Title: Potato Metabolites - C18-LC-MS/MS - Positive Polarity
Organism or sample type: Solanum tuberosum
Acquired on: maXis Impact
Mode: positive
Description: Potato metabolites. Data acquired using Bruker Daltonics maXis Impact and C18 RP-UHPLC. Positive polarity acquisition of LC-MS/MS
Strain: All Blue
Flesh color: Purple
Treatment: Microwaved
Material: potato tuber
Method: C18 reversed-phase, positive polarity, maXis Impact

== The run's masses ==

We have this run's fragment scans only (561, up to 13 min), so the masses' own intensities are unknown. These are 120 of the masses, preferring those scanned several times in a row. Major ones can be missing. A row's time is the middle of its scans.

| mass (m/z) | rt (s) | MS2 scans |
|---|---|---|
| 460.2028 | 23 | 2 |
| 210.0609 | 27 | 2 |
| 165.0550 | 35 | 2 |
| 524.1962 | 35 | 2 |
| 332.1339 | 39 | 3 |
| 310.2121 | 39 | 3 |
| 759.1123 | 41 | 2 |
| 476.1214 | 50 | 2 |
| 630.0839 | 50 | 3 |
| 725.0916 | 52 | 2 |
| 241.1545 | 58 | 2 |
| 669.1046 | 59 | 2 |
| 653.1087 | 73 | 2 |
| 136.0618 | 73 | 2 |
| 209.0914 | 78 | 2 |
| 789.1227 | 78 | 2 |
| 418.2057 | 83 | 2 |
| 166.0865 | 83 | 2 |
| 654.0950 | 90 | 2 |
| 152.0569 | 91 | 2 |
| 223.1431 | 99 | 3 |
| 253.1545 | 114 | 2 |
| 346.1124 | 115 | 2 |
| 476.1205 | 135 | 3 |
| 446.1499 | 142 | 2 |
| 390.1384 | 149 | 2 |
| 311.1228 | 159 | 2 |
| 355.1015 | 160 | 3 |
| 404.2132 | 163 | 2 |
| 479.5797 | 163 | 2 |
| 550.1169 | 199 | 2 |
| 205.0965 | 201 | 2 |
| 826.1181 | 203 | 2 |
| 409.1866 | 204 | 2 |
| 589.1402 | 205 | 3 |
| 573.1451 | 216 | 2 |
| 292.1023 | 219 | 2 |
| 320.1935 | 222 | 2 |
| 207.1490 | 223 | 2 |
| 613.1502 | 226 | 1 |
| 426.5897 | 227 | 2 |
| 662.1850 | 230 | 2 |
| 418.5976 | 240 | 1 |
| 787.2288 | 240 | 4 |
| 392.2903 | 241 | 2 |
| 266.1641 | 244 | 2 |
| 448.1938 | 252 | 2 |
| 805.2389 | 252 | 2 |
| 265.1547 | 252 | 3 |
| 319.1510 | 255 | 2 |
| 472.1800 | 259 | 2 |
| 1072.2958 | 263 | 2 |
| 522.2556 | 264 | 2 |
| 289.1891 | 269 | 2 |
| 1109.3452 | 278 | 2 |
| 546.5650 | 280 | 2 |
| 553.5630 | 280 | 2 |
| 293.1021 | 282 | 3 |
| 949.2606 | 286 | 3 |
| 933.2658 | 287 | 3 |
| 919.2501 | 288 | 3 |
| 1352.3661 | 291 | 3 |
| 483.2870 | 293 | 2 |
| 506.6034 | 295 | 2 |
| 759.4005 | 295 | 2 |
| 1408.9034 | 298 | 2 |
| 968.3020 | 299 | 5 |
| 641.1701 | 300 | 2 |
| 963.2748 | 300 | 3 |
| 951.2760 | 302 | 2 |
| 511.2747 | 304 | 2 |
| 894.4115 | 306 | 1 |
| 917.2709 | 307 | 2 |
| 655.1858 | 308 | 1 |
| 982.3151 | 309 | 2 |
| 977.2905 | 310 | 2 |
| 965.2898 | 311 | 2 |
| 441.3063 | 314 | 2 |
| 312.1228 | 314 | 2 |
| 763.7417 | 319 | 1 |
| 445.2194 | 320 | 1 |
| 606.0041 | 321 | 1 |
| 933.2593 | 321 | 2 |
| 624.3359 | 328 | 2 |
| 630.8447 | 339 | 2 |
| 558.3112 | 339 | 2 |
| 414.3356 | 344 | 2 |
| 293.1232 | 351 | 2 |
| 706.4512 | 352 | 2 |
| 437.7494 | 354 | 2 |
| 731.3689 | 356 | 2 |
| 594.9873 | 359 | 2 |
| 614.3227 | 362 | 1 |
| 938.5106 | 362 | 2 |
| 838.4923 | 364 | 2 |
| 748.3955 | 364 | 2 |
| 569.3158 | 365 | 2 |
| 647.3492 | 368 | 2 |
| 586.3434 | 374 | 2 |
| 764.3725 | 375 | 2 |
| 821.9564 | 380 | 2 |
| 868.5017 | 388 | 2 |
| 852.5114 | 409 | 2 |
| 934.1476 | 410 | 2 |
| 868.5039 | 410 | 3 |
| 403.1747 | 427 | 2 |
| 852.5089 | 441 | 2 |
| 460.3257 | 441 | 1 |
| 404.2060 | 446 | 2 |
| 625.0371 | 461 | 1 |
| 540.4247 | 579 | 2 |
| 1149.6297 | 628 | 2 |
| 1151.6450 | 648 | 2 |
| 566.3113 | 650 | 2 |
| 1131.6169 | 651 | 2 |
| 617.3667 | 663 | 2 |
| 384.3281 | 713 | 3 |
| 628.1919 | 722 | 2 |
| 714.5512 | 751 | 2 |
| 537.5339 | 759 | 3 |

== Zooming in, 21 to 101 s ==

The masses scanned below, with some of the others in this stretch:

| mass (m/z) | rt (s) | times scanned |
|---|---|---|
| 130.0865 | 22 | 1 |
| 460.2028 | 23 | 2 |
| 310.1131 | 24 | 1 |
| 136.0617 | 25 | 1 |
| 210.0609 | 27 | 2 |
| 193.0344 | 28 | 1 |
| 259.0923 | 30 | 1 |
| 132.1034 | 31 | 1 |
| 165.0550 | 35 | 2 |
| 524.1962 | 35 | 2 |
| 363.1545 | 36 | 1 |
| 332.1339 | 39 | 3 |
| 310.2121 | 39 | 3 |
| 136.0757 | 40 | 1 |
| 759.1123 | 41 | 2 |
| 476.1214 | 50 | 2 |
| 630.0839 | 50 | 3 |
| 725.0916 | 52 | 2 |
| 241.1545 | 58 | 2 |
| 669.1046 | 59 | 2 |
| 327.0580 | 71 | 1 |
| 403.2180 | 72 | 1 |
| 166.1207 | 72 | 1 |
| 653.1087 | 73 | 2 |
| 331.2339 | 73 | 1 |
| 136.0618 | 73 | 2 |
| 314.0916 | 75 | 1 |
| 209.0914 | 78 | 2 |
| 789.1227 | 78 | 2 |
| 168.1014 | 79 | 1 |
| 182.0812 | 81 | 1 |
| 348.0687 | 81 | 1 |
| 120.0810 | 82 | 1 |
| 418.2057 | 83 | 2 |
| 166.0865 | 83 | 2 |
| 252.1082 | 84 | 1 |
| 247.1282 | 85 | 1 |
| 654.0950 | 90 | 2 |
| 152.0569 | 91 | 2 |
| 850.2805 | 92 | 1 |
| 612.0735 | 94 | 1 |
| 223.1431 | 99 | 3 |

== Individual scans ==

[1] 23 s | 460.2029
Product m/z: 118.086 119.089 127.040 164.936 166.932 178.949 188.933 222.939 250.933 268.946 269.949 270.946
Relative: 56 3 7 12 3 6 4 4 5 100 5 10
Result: Best ion formula, uncertain: C17H34NO13+. This scan alone may not settle the call. Some main peaks are unassigned, so the spectrum may be mixed.

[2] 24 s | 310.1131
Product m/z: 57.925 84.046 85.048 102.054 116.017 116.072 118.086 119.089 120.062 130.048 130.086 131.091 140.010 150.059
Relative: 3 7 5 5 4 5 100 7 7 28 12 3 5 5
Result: Best ion formula, uncertain: C11H20NO9+. (p = 0.57).
Annotated peaks:
102.054: C4H8NO2+
118.086: C5H12NO2+ loss of C6H8O7
130.048: C5H8NO3+ loss of C6H12O6
130.086: C6H12NO2+ loss of C5H8O7

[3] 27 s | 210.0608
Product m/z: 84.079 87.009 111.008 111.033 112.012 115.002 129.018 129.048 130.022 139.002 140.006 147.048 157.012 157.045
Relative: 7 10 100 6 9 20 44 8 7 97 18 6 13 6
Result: Ion C6H12NO7+, likely [M+NH4]+ of C6H8O7; structure open. This scan alone may not settle the call. (p = 0.91).
Annotated peaks:
111.008: C5H3O3+
115.002: C4H3O4+
129.018: C5H5O4+
Possible structures for C6H8O7 [M+NH4]+ (probability):
0.39 Citric acid, O=C(O)CC(O)(CC(=O)O)C(=O)O
0.61 not listed

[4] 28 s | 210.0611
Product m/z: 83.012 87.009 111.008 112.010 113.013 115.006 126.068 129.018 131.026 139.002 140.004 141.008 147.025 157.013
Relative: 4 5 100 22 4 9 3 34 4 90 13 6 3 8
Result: Likely Citric acid, O=C(O)CC(O)(CC(=O)O)C(=O)O (C6H8O7, [M+NH4]+). (p = 0.78). Class: Carboxylic acids and derivatives.
Annotated peaks:
87.009: C3H3O3+ loss of C3H9NO4
111.008: C5H3O3+
129.018: C5H5O4+
157.013: C6H5O5+ loss of 2 H2O + NH3
Possible structures for C6H8O7 [M+NH4]+ (probability):
0.78 Citric acid, O=C(O)CC(O)(CC(=O)O)C(=O)O
0.22 not listed

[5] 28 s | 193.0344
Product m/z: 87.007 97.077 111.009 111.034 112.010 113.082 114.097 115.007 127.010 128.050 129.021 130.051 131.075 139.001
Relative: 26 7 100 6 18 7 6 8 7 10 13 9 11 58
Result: Comes out with scan 4, and the two masses fit one molecule, C6H8O7, as [M+NH4]+ there and [M+H]+ here. Tentatively Citric acid, O=C(O)CC(O)(CC(=O)O)C(=O)O (C6H8O7, [M+H]+). This scan alone may not settle the call. (p = 0.51).
Annotated peaks:
87.007: C3H3O3+ loss of C3H6O4
111.009: C5H3O3+
Possible structures for C6H8O7 [M+H]+ (probability):
0.51 Citric acid, O=C(O)CC(O)(CC(=O)O)C(=O)O
0.03 O=C(O)C(=O)C(=O)C(O)C(O)CO
0.46 not listed

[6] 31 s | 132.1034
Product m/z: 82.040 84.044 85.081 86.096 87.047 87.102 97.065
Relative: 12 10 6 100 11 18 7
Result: By mass alone: 86.096 C5H12N+.

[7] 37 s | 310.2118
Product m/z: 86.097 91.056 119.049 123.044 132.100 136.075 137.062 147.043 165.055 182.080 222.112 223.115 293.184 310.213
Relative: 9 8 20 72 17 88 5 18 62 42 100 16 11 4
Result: Best ion formula, uncertain: C16H28N3O3+. (p = 0.66).
Annotated peaks:
86.097: C5H12N+
119.049: C8H7O+ loss of C8H21N3O2
123.044: C7H7O2+ loss of C9H21N3O
136.075: C8H10NO+ loss of C8H18N2O2
147.043: C9H7O2+
165.055: C9H9O3+ loss of C7H19N3
182.080: C9H12NO3+ loss of C7H16N2
222.112: C12H16NO3+ loss of C4H12N2
293.184: C16H25N2O3+ loss of NH3
310.213: C16H28N3O3+ (precursor)
Possible structures for C16H27N3O3 [M+H]+ (probability):
0.38 NCCCNCCCCNC(=O)CCc1ccc(O)c(O)c1
0.13 NCCCCNCCCNC(=O)CCc1ccc(O)c(O)c1
0.49 not listed

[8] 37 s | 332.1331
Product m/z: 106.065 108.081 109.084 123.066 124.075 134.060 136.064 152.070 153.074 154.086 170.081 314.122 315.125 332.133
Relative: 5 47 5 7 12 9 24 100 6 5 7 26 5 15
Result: [M+H]+ of C14H21NO8; a weak lead is Pyridoxine + O-Hex, Cc1ncc(COC2OC(CO)C(O)C(O)C2O)c(CO)c1O or something close to it. (p = 0.65).
Annotated peaks:
106.065: C7H8N+
108.081: C7H10N+
124.075: C7H10NO+
134.060: C8H8NO+ loss of C6H14O7
152.070: C8H10NO2+ loss of C6H12O6
154.086: C8H12NO2+ loss of C6H10O6
170.081: C8H12NO3+ loss of C6H10O5
314.122: C14H20NO7+ loss of H2O
332.133: C14H22NO8+ (precursor)
Possible structures for C14H21NO8 [M+H]+ (probability):
0.23 Pyridoxine + O-Hex, Cc1ncc(COC2OC(CO)C(O)C(O)C2O)c(CO)c1O
0.06 Cc1ncc(COCC2OC(O)C(O)C(O)C2O)c(CO)c1O
0.04 Cc1ncc(COC2(CO)OC(CO)C(O)C2O)c(CO)c1O
0.67 not listed

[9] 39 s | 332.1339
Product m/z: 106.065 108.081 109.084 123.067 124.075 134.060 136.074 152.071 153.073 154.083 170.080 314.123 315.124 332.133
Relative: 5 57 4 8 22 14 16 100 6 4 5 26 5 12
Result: [M+H]+ of C14H21NO8; a weak lead is Pyridoxine + O-Hex, Cc1ncc(COC2OC(CO)C(O)C(O)C2O)c(CO)c1O or something close to it. (p = 0.67).
Annotated peaks:
106.065: C7H8N+
108.081: C7H10N+
124.075: C7H10NO+
134.060: C8H8NO+ loss of C6H14O7
136.074: C8H10NO+ loss of C6H12O7
152.071: C8H10NO2+ loss of C6H12O6
170.080: C8H12NO3+ loss of C6H10O5
314.123: C14H20NO7+ loss of H2O
332.133: C14H22NO8+ (precursor)
Possible structures for C14H21NO8 [M+H]+ (probability):
0.24 Pyridoxine + O-Hex, Cc1ncc(COC2OC(CO)C(O)C(O)C2O)c(CO)c1O
0.06 Cc1ncc(COCC2OC(O)C(O)C(O)C2O)c(CO)c1O
0.04 Cc1ncc(COC2(CO)OC(CO)C(O)C2O)c(CO)c1O
0.66 not listed

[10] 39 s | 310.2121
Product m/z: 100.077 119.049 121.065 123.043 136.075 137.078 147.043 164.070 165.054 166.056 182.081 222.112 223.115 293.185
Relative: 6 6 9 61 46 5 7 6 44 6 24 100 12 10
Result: Best ion formula, uncertain: C16H28N3O3+. (p = 0.66).
Annotated peaks:
119.049: C8H7O+ loss of C8H21N3O2
121.065: C8H9O+ loss of C8H19N3O2
123.043: C7H7O2+ loss of C9H21N3O
136.075: C8H10NO+ loss of C8H18N2O2
164.070: C9H10NO2+ loss of C7H18N2O
165.054: C9H9O3+ loss of C7H19N3
182.081: C9H12NO3+ loss of C7H16N2
222.112: C12H16NO3+ loss of C4H12N2
293.185: C16H25N2O3+ loss of NH3
Possible structures for C16H27N3O3 [M+H]+ (probability):
0.38 NCCCNCCCCNC(=O)CCc1ccc(O)c(O)c1
0.13 NCCCCNCCCNC(=O)CCc1ccc(O)c(O)c1
0.49 not listed

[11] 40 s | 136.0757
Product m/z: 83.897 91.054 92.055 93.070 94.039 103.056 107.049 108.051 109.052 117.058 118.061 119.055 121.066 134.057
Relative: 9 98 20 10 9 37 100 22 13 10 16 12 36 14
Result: The ion is C8H10NO+. This scan alone may not settle the call. (p = 0.98).
Annotated peaks:
91.054: C7H7+ loss of CH3NO
93.070: C7H9+ loss of HNCO
107.049: C7H7O+ loss of CH3N
117.058: C8H7N+•

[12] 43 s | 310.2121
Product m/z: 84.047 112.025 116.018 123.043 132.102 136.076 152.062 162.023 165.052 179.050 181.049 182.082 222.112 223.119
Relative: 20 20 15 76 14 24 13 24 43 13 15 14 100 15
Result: Tentatively NCCCCNCCCNC(=O)CCc1ccc(O)c(O)c1 (C16H27N3O3, [M+H]+). (p = 0.68). Class: Phenols.
Annotated peaks:
132.102: C6H14NO2+ loss of C10H14N2O
136.076: C8H10NO+ loss of C8H18N2O2
152.062: C12H8+•
165.052: C7H7N3O2+•
182.082: C9H12NO3+ loss of C7H16N2
222.112: C12H16NO3+ loss of C4H12N2
223.119: C12H17NO3+•
Possible structures for C16H27N3O3 [M+H]+ (probability):
0.68 NCCCCNCCCNC(=O)CCc1ccc(O)c(O)c1
0.32 not listed

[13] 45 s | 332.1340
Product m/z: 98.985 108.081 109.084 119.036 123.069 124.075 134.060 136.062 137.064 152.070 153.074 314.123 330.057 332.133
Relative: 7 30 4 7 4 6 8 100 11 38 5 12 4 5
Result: The ion is C14H22NO8+. This scan alone may not settle the call.

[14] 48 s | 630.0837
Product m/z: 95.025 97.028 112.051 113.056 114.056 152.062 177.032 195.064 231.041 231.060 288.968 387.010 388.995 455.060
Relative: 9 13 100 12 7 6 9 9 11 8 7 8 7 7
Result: Ion C18H26N5O16P2+, likely [M+H]+ of C18H25N5O16P2; structure open. (p = 0.74). Class: Pyrimidine nucleotides.
Annotated peaks:
97.028: C5H5O2+
112.051: C4H6N3O+
231.060: C8H11N2O6+
Possible structures for C18H25N5O16P2 [M+H]+ (probability):
0.43 Nc1ccn(C2OC(COP(=O)(O)OP(=O)(O)OCC3OC(n4ccc(=O)[nH]c4=O)C(O)C3O)C(O)C2O)c(=O)n1
0.06 Nc1ccn(C2OC(COP(=O)(O)OC3C(COP(=O)(O)O)OC(n4ccc(=O)[nH]c4=O)C3O)C(O)C2O)c(=O)n1
0.05 Nc1ccn(C2OC(COP(=O)(O)O)C(OP(=O)(O)OCC3OC(n4ccc(=O)[nH]c4=O)C(O)C3O)C2O)c(=O)n1
0.04 Nc1ccn(C2OC(COP(=O)(O)OC3C(O)C(COP(=O)(O)O)OC3n3ccc(=O)[nH]c3=O)C(O)C2O)c(=O)n1
0.04 Nc1ccn(C2OC(COP(=O)(O)O)C(O)C2OP(=O)(O)OCC2OC(n3ccc(=O)[nH]c3=O)C(O)C2O)c(=O)n1
0.38 not listed

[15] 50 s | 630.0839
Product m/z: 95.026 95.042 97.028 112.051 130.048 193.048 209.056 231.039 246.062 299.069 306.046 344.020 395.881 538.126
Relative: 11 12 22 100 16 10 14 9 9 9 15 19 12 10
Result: Ion C18H26N5O16P2+, likely [M+H]+ of C18H25N5O16P2; structure open. (p = 0.76). Class: Pyrimidine nucleotides.
Annotated peaks:
97.028: C5H5O2+
112.051: C4H6N3O+
Possible structures for C18H25N5O16P2 [M+H]+ (probability):
0.32 Nc1ccn(C2OC(COP(=O)(O)OP(=O)(O)OCC3OC(n4ccc(=O)[nH]c4=O)C(O)C3O)C(O)C2O)c(=O)n1
0.13 Nc1ccn(C2OC(COP(=O)(O)O)C(OP(=O)(O)OCC3OC(n4ccc(=O)[nH]c4=O)C(O)C3O)C2O)c(=O)n1
0.09 Nc1ccn(C2OC(COP(=O)(O)O)C(O)C2OP(=O)(O)OCC2OC(n3ccc(=O)[nH]c3=O)C(O)C2O)c(=O)n1
0.05 Nc1ccn(C2OC(COP(=O)(O)OC3C(COP(=O)(O)O)OC(n4ccc(=O)[nH]c4=O)C3O)C(O)C2O)c(=O)n1
0.05 Nc1ccn(C2OC(COP(=O)(O)OC3C(O)C(COP(=O)(O)O)OC3n3ccc(=O)[nH]c3=O)C(O)C2O)c(=O)n1
0.36 not listed

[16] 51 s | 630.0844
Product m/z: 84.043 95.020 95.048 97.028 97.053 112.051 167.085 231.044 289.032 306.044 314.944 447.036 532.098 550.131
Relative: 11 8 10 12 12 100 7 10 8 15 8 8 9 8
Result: Ion C18H26N5O16P2+, likely [M+H]+ of C18H25N5O16P2; structure open. (p = 0.74). Class: Pyrimidine nucleotides.
Annotated peaks:
84.043: C4H6NO+
97.028: C5H5O2+
Possible structures for C18H25N5O16P2 [M+H]+ (probability):
0.39 Nc1ccn(C2OC(COP(=O)(O)OP(=O)(O)OCC3OC(n4ccc(=O)[nH]c4=O)C(O)C3O)C(O)C2O)c(=O)n1
0.06 Nc1ccn(C2OC(COP(=O)(O)OC3C(COP(=O)(O)O)OC(n4ccc(=O)[nH]c4=O)C3O)C(O)C2O)c(=O)n1
0.06 Nc1ccn(C2OC(COP(=O)(O)O)C(OP(=O)(O)OCC3OC(n4ccc(=O)[nH]c4=O)C(O)C3O)C2O)c(=O)n1
0.05 Nc1ccn(C2OC(COP(=O)(O)O)C(O)C2OP(=O)(O)OCC2OC(n3ccc(=O)[nH]c3=O)C(O)C2O)c(=O)n1
0.05 Nc1ccn(C2OC(COP(=O)(O)OC3C(O)C(COP(=O)(O)O)OC3n3ccc(=O)[nH]c3=O)C(O)C2O)c(=O)n1
0.39 not listed

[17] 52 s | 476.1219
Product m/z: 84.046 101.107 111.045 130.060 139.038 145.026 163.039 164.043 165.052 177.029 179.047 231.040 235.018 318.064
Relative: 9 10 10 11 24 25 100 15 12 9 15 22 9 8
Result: By mass alone: 111.045 C6H7O2+, 101.107 C5H13N2+.

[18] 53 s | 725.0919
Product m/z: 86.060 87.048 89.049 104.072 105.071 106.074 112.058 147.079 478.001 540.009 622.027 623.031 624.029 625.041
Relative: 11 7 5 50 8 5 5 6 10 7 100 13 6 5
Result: By mass alone: 105.071 C8H9+, 104.072 C4H10NO2+, 86.060 C4H8NO+.

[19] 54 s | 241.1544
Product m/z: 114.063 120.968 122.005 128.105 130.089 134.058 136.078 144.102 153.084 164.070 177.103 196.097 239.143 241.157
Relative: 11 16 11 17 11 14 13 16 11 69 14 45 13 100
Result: Best ion formula, uncertain: C12H21N2O3+.

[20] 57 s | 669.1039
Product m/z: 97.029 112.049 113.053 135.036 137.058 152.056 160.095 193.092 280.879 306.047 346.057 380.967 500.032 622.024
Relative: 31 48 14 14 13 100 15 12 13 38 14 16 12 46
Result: Best ion formula, uncertain: C19H27N8O15P2+. (p = 0.58).
Annotated peaks:
97.029: C5H5O2+
193.092: C5H13N4O4+
Possible structures for C19H26N8O15P2 [M+H]+ (probability):
0.05 Nc1ccn(C2OC(CO)C(O)C2OP(=O)(O)OCC2OC(n3cnc4c(=O)[nH]c(N)nc43)C(O)C2OP(=O)(O)O)c(=O)n1
0.05 Nc1ccn(C2OC(COP(=O)(O)OC3C(O)C(COP(=O)(O)O)OC3n3cnc4c(=O)[nH]c(N)nc43)C(O)C2O)c(=O)n1
0.05 Nc1ccn(C2OC(COP(=O)(O)O)C(OP(=O)(O)OCC3OC(n4cnc5c(=O)[nH]c(N)nc54)C(O)C3O)C2O)c(=O)n1
0.04 Nc1ccn(C2OC(COP(=O)(O)OC3C(COP(=O)(O)O)OC(n4cnc5c(O)nc(N)nc54)C3O)C(O)C2O)c(=O)n1
0.81 not listed

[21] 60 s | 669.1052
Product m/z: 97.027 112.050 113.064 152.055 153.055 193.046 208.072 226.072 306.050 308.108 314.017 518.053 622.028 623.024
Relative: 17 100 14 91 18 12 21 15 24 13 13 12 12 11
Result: Ion C19H27N8O15P2+, likely [M+H]+ of C19H26N8O15P2; structure open. (p = 0.74).
Annotated peaks:
97.027: C5H5O2+
112.050: C4H6N3O+
152.055: C4H10NO5+
Possible structures for C19H26N8O15P2 [M+H]+ (probability):
0.14 Nc1ccn(C2OC(CO)C(O)C2OP(=O)(O)OCC2OC(n3cnc4c(=O)[nH]c(N)nc43)C(O)C2OP(=O)(O)O)c(=O)n1
0.14 Nc1ccn(C2OC(COP(=O)(O)OC3C(COP(=O)(O)O)OC(n4cnc5c(O)nc(N)nc54)C3O)C(O)C2O)c(=O)n1
0.13 Nc1ccn(C2OC(COP(=O)(O)OC3C(O)C(COP(=O)(O)O)OC3n3cnc4c(=O)[nH]c(N)nc43)C(O)C2O)c(=O)n1
0.08 Nc1ccn(C2OC(COP(=O)(O)O)C(OP(=O)(O)OCC3OC(n4cnc5c(=O)[nH]c(N)nc54)C(O)C3O)C2O)c(=O)n1
0.08 Nc1ccn(C2OC(COP(=O)(O)OP(=O)(O)OCC3OC(n4cnc5c(=O)[nH]c(N)nc54)C(O)C3O)C(O)C2O)c(=O)n1
0.43 not listed

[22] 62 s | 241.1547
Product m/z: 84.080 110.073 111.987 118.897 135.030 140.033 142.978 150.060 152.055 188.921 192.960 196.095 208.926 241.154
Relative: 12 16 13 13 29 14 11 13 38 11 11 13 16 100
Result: Best ion formula, uncertain: C12H21N2O3+. This scan alone may not settle the call. Some main peaks are unassigned, so the spectrum may be mixed.

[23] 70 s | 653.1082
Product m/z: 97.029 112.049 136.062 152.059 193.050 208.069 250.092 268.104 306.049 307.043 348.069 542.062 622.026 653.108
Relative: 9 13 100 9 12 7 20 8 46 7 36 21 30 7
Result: Ion C19H27N8O14P2+, likely [M+H]+ of C19H26N8O14P2; structure open. (p = 0.74).
Annotated peaks:
97.029: C5H5O2+
136.062: C5H6N5+
653.108: C19H27N8O14P2+ (precursor)
Possible structures for C19H26N8O14P2 [M+H]+ (probability):
0.20 Nc1ccn(C2OC(COP(=O)(O)OC3C(CO)OC(n4cnc5c(N)ncnc54)C3O)C(OP(=O)(O)O)C2O)c(=O)n1
0.07 Nc1ccn(C2OC(CO)C(OP(=O)(O)OP(=O)(O)OCC3OC(n4cnc5c(N)ncnc54)C(O)C3O)C2O)c(=O)n1
0.05 Nc1ccn(C2OC(COP(=O)(OC3C(CO)OC(n4cnc5c(N)ncnc54)C3O)OP(=O)(O)O)C(O)C2O)c(=O)n1
0.05 Nc1ccn(C2OC(COP(=O)(O)OC3C(CO)OC(n4cnc5c(N)ncnc54)C3OP(=O)(O)O)C(O)C2O)c(=O)n1
0.04 Nc1ccn(C2OC(COP(=O)(O)O)C(OP(=O)(O)OCC3OC(n4cnc5c(N)ncnc54)C(O)C3O)C2O)c(=O)n1 (in silico)
0.59 not listed

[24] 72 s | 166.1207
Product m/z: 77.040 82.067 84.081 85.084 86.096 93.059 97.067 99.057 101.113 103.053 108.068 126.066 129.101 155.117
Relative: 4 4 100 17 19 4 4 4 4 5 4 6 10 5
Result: By mass alone: 86.096 C5H12N+, 84.081 C5H10N+.

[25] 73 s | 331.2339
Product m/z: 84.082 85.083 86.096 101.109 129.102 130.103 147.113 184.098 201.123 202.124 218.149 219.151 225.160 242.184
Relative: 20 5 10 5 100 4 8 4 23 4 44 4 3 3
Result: [M+H]+ of C15H30N4O4; a weak lead is Lys-Leu-Ala, CC(C)CC(NC(=O)C(N)CCCCN)C(=O)NC(C)C(=O)O or something close to it. (p = 0.51).
Annotated peaks:
84.082: C5H10N+
86.096: C5H12N+
147.113: C6H15N2O2+ loss of C9H16N2O2
201.123: C9H17N2O3+ loss of C6H14N2O
218.149: C9H20N3O3+ loss of C6H11NO

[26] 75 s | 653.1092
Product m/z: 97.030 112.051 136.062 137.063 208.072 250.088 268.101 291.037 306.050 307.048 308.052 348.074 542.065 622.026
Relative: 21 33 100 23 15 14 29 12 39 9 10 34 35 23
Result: [M+H]+ of C19H26N8O14P2; a weak lead is Nc1ccn(C2OC(COP(=O)(O)OC3C(COP(=O)(O)O)OC(n4cnc5c(N)ncnc54)C3O)C(O)C2O)c(=O)n1 or something close to it. (p = 0.52).
Annotated peaks:
136.062: C5H6N5+

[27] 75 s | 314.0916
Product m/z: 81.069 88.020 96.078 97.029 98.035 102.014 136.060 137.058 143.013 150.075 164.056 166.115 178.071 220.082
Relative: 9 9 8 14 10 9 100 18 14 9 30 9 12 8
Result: Tentatively 5'-Deoxy-5'-(methylsulfinyl)adenosine, C[S+]([O-])CC1OC(n2cnc3c(N)ncnc32)C(O)C1O (C11H15N5O4S, [M+H]+). (p = 0.54).
Annotated peaks:
81.069: C6H9+
88.020: C3H6NS+
97.029: C5H5O2+
98.035: C3H4N3O+
136.060: C4H10NO4+ loss of C7H6N4S
137.058: C6H7N3O+•
150.075: C5H12NO4+ loss of C6H4N4S
164.056: C6H6N5O+ loss of C5H10O3S
220.082: C9H10N5O2+ loss of C2H6O2S
Possible structures for C11H15N5O4S [M+H]+ (probability):
0.54 5'-Deoxy-5'-(methylsulfinyl)adenosine, C[S+]([O-])CC1OC(n2cnc3c(N)ncnc32)C(O)C1O
0.46 not listed

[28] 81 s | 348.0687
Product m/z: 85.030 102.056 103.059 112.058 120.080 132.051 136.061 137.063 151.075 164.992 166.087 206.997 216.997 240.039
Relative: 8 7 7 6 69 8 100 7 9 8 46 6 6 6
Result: Ion C10H15N5O7P+, likely [M+H]+ of C10H14N5O7P; structure open. (p = 0.93).
Annotated peaks:
120.080: C8H10N+
240.039: C5H11N3O6P+ loss of C5H4N2O
Possible structures for C10H14N5O7P [M+H]+ (probability):
0.19 N=C1N=CN=C2C1N=CN2C1OC(CO)C(O)C1OP(=O)(O)O
0.16 3'-AMP, Nc1ncnc2c1ncn2C1OC(CO)C(OP(=O)(O)O)C1O
0.03 Nc1ncnc2c1ncn2C1OC(CO)C2OP(O)(O)(O)OC21
0.62 not listed

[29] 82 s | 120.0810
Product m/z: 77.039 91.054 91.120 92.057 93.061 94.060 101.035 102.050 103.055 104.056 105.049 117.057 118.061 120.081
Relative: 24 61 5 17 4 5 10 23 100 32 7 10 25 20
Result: Best ion formula, uncertain: C8H10N+. Possibly formed in the source. (p = 0.87).
Annotated peaks:
77.039: C6H5+ loss of C2H5N
91.054: C7H7+ loss of CH3N
103.055: C8H7+ loss of NH3
120.081: C8H10N+ (precursor)

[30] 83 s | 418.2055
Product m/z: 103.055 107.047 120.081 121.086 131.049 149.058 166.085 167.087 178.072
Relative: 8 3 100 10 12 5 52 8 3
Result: By mass alone: 120.081 C8H10N+, 103.055 C8H7+.

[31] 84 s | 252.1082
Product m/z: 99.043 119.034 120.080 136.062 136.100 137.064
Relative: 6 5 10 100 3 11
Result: [M+H]+ of C10H13N5O3; probably Deoxyadenosine, Nc1ncnc2c1ncn2C1CC(O)C(CO)O1 or a near isomer. (p = 0.82).
Annotated peaks:
99.043: C5H7O2+ loss of C5H7N5O
119.034: C5H3N4+ loss of C5H11NO3
120.080: C8H10N+ loss of C2H4N4O3
136.062: C5H6N5+ loss of C5H8O3
Possible structures for C10H13N5O3 [M+H]+ (probability):
0.20 Deoxyadenosine, Nc1ncnc2c1ncn2C1CC(O)C(CO)O1
0.06 5'-deoxyadenosine, CC1OC(n2cnc3c(N)ncnc32)C(O)C1O
0.06 cordycepin, Nc1ncnc2c1ncn2C1OC(CO)CC1O
0.04 5-(2-aminopurin-9-yl)-2-(hydroxymethyl)oxolan-3-ol, Nc1ncc2ncn(C3CC(O)C(CO)O3)c2n1
0.64 not listed

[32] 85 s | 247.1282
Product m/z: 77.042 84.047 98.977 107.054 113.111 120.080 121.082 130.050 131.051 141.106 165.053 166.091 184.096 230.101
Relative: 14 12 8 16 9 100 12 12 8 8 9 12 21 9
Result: Best ion formula, uncertain: C10H19N2O5+. (p = 0.57).
Annotated peaks:
120.080: C8H10N+
130.050: C5H8NO3+ loss of C5H11NO2
165.053: C9H9O3+
184.096: C9H14NO3+ loss of CH5NO2
230.101: C10H16NO5+ loss of NH3

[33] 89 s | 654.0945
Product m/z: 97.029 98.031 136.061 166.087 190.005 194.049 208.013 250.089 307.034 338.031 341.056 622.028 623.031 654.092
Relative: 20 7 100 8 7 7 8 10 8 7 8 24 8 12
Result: Ion C19H26N7O15P2+, likely [M+H]+ of C19H25N7O15P2; structure open. (p = 0.77).
Annotated peaks:
97.029: C5H5O2+
166.087: C9H12NO2+
654.092: C19H26N7O15P2+ (precursor)
Possible structures for C19H25N7O15P2 [M+H]+ (probability):
0.22 Nc1ncnc2c1ncn2C1OC(CO)C(OP(=O)(O)OCC2OC(n3ccc(=O)[nH]c3=O)C(O)C2OP(=O)(O)O)C1O
0.07 Nc1ncnc2c1ncn2C1OC(COP(=O)(OCC2OC(n3ccc(=O)[nH]c3=O)C(O)C2O)OP(=O)(O)O)C(O)C1O
0.05 Nc1ncnc2c1ncn2C1OC(COP(=O)(O)OP(=O)(O)OCC2OC(n3ccc(=O)[nH]c3=O)C(O)C2O)C(O)C1O
0.04 Nc1ncnc2c1ncn2C1OC(COP(=O)(O)C2(O)C(CO)OC(n3ccc(=O)[nH]c3=O)C2OP(=O)(O)O)C(O)C1O
0.04 Nc1ncnc2c1ncn2C1OC(CO)C(OP(=O)(OCC2OC(n3ccc(=O)[nH]c3=O)C(O)C2O)OP(=O)(O)O)C1O
0.58 not listed

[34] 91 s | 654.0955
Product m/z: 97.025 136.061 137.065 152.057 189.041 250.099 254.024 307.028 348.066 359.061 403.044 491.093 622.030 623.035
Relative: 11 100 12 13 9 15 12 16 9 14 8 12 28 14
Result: Ion C19H26N7O15P2+, likely [M+H]+ of C19H25N7O15P2; structure open. (p = 0.74)

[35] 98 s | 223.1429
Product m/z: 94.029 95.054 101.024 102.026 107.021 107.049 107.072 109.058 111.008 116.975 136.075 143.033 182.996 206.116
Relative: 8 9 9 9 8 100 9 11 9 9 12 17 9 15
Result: Best ion formula, uncertain: C12H19N2O2+. This scan alone may not settle the call. (p = 0.84).
Annotated peaks:
94.029: C5H4NO+ loss of C7H15NO
107.049: C7H7O+ loss of C5H12N2O
136.075: C8H10NO+ loss of C4H9NO
206.116: C12H16NO2+ loss of NH3

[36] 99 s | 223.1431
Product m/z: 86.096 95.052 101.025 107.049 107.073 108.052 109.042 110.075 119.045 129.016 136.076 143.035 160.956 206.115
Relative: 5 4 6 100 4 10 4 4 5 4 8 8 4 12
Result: Best ion formula, uncertain: C12H19N2O2+. (p = 0.86).
Annotated peaks:
86.096: C5H12N+ loss of C7H7NO2
107.049: C7H7O+ loss of C5H12N2O
136.076: C8H10NO+ loss of C4H9NO

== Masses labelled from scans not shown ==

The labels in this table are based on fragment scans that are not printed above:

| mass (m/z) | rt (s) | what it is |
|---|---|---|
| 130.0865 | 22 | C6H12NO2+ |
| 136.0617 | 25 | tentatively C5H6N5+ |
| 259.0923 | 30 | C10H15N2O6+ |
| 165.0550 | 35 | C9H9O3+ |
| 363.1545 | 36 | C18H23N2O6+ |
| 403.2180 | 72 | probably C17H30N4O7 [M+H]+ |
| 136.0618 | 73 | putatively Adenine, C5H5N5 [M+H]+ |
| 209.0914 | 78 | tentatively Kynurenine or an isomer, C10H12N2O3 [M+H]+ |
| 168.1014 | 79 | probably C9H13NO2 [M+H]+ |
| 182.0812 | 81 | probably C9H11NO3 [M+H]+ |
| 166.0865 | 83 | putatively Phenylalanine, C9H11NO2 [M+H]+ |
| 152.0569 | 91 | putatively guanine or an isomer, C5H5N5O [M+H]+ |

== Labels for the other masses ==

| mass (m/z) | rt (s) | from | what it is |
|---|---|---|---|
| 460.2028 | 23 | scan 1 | tentatively C17H34NO13+ (the spectrum may be mixed) |
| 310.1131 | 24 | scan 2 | tentatively C11H20NO9+ |
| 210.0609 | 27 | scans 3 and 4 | likely Citric acid, C6H8O7 [M+NH4]+ |
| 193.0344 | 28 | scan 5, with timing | probably [M+H]+ of the molecule that gives 210.0609 (likely Citric acid) |
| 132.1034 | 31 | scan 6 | no label |
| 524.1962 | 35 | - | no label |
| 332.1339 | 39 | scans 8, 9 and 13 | tentatively Pyridoxine + O-Hex or an isomer, C14H21NO8 [M+H]+ |
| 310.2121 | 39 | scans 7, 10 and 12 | tentatively NCCCCNCCCNC(=O)CCc1ccc(O)c(O)c1, C16H27N3O3 [M+H]+ |
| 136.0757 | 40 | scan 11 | probably C8H10NO+ |
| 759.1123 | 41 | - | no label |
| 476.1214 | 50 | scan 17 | no label |
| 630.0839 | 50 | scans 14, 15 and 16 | probably C18H25N5O16P2 [M+H]+ |
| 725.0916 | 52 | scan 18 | no label |
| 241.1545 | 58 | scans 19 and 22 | tentatively C12H21N2O3+ |
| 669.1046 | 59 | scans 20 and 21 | probably C19H26N8O15P2 [M+H]+ |
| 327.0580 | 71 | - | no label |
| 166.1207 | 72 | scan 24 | no label |
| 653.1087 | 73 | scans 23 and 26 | tentatively Nc1ccn(C2OC(COP(=O)(O)OC3C(COP(=O)(O)O)OC(n4cnc5c(N)ncnc54)C3O)C(O)C2O)c(=O)n1 or an isomer, C19H26N8O14P2 [M+H]+ |
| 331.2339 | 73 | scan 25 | tentatively Lys-Leu-Ala or an isomer, C15H30N4O4 [M+H]+ |
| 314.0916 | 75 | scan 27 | tentatively 5'-Deoxy-5'-(methylsulfinyl)adenosine, C11H15N5O4S [M+H]+ |
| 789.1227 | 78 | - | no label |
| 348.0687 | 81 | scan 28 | probably C10H14N5O7P [M+H]+ |
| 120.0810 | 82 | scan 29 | tentatively C8H10N+ |
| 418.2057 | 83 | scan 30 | no label |
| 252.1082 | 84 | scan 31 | likely Deoxyadenosine or an isomer, C10H13N5O3 [M+H]+ |
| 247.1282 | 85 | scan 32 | tentatively C10H19N2O5+ |
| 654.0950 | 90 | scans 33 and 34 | probably C19H25N7O15P2 [M+H]+ |
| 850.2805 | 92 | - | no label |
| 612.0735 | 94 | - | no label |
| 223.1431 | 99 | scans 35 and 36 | tentatively C12H19N2O2+ |

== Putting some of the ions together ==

- At 27 s, 2 masses probably come from one molecule, likely Citric acid (C6H8O7): 210.0609 [M+NH4]+ and 193.0344 [M+H]+.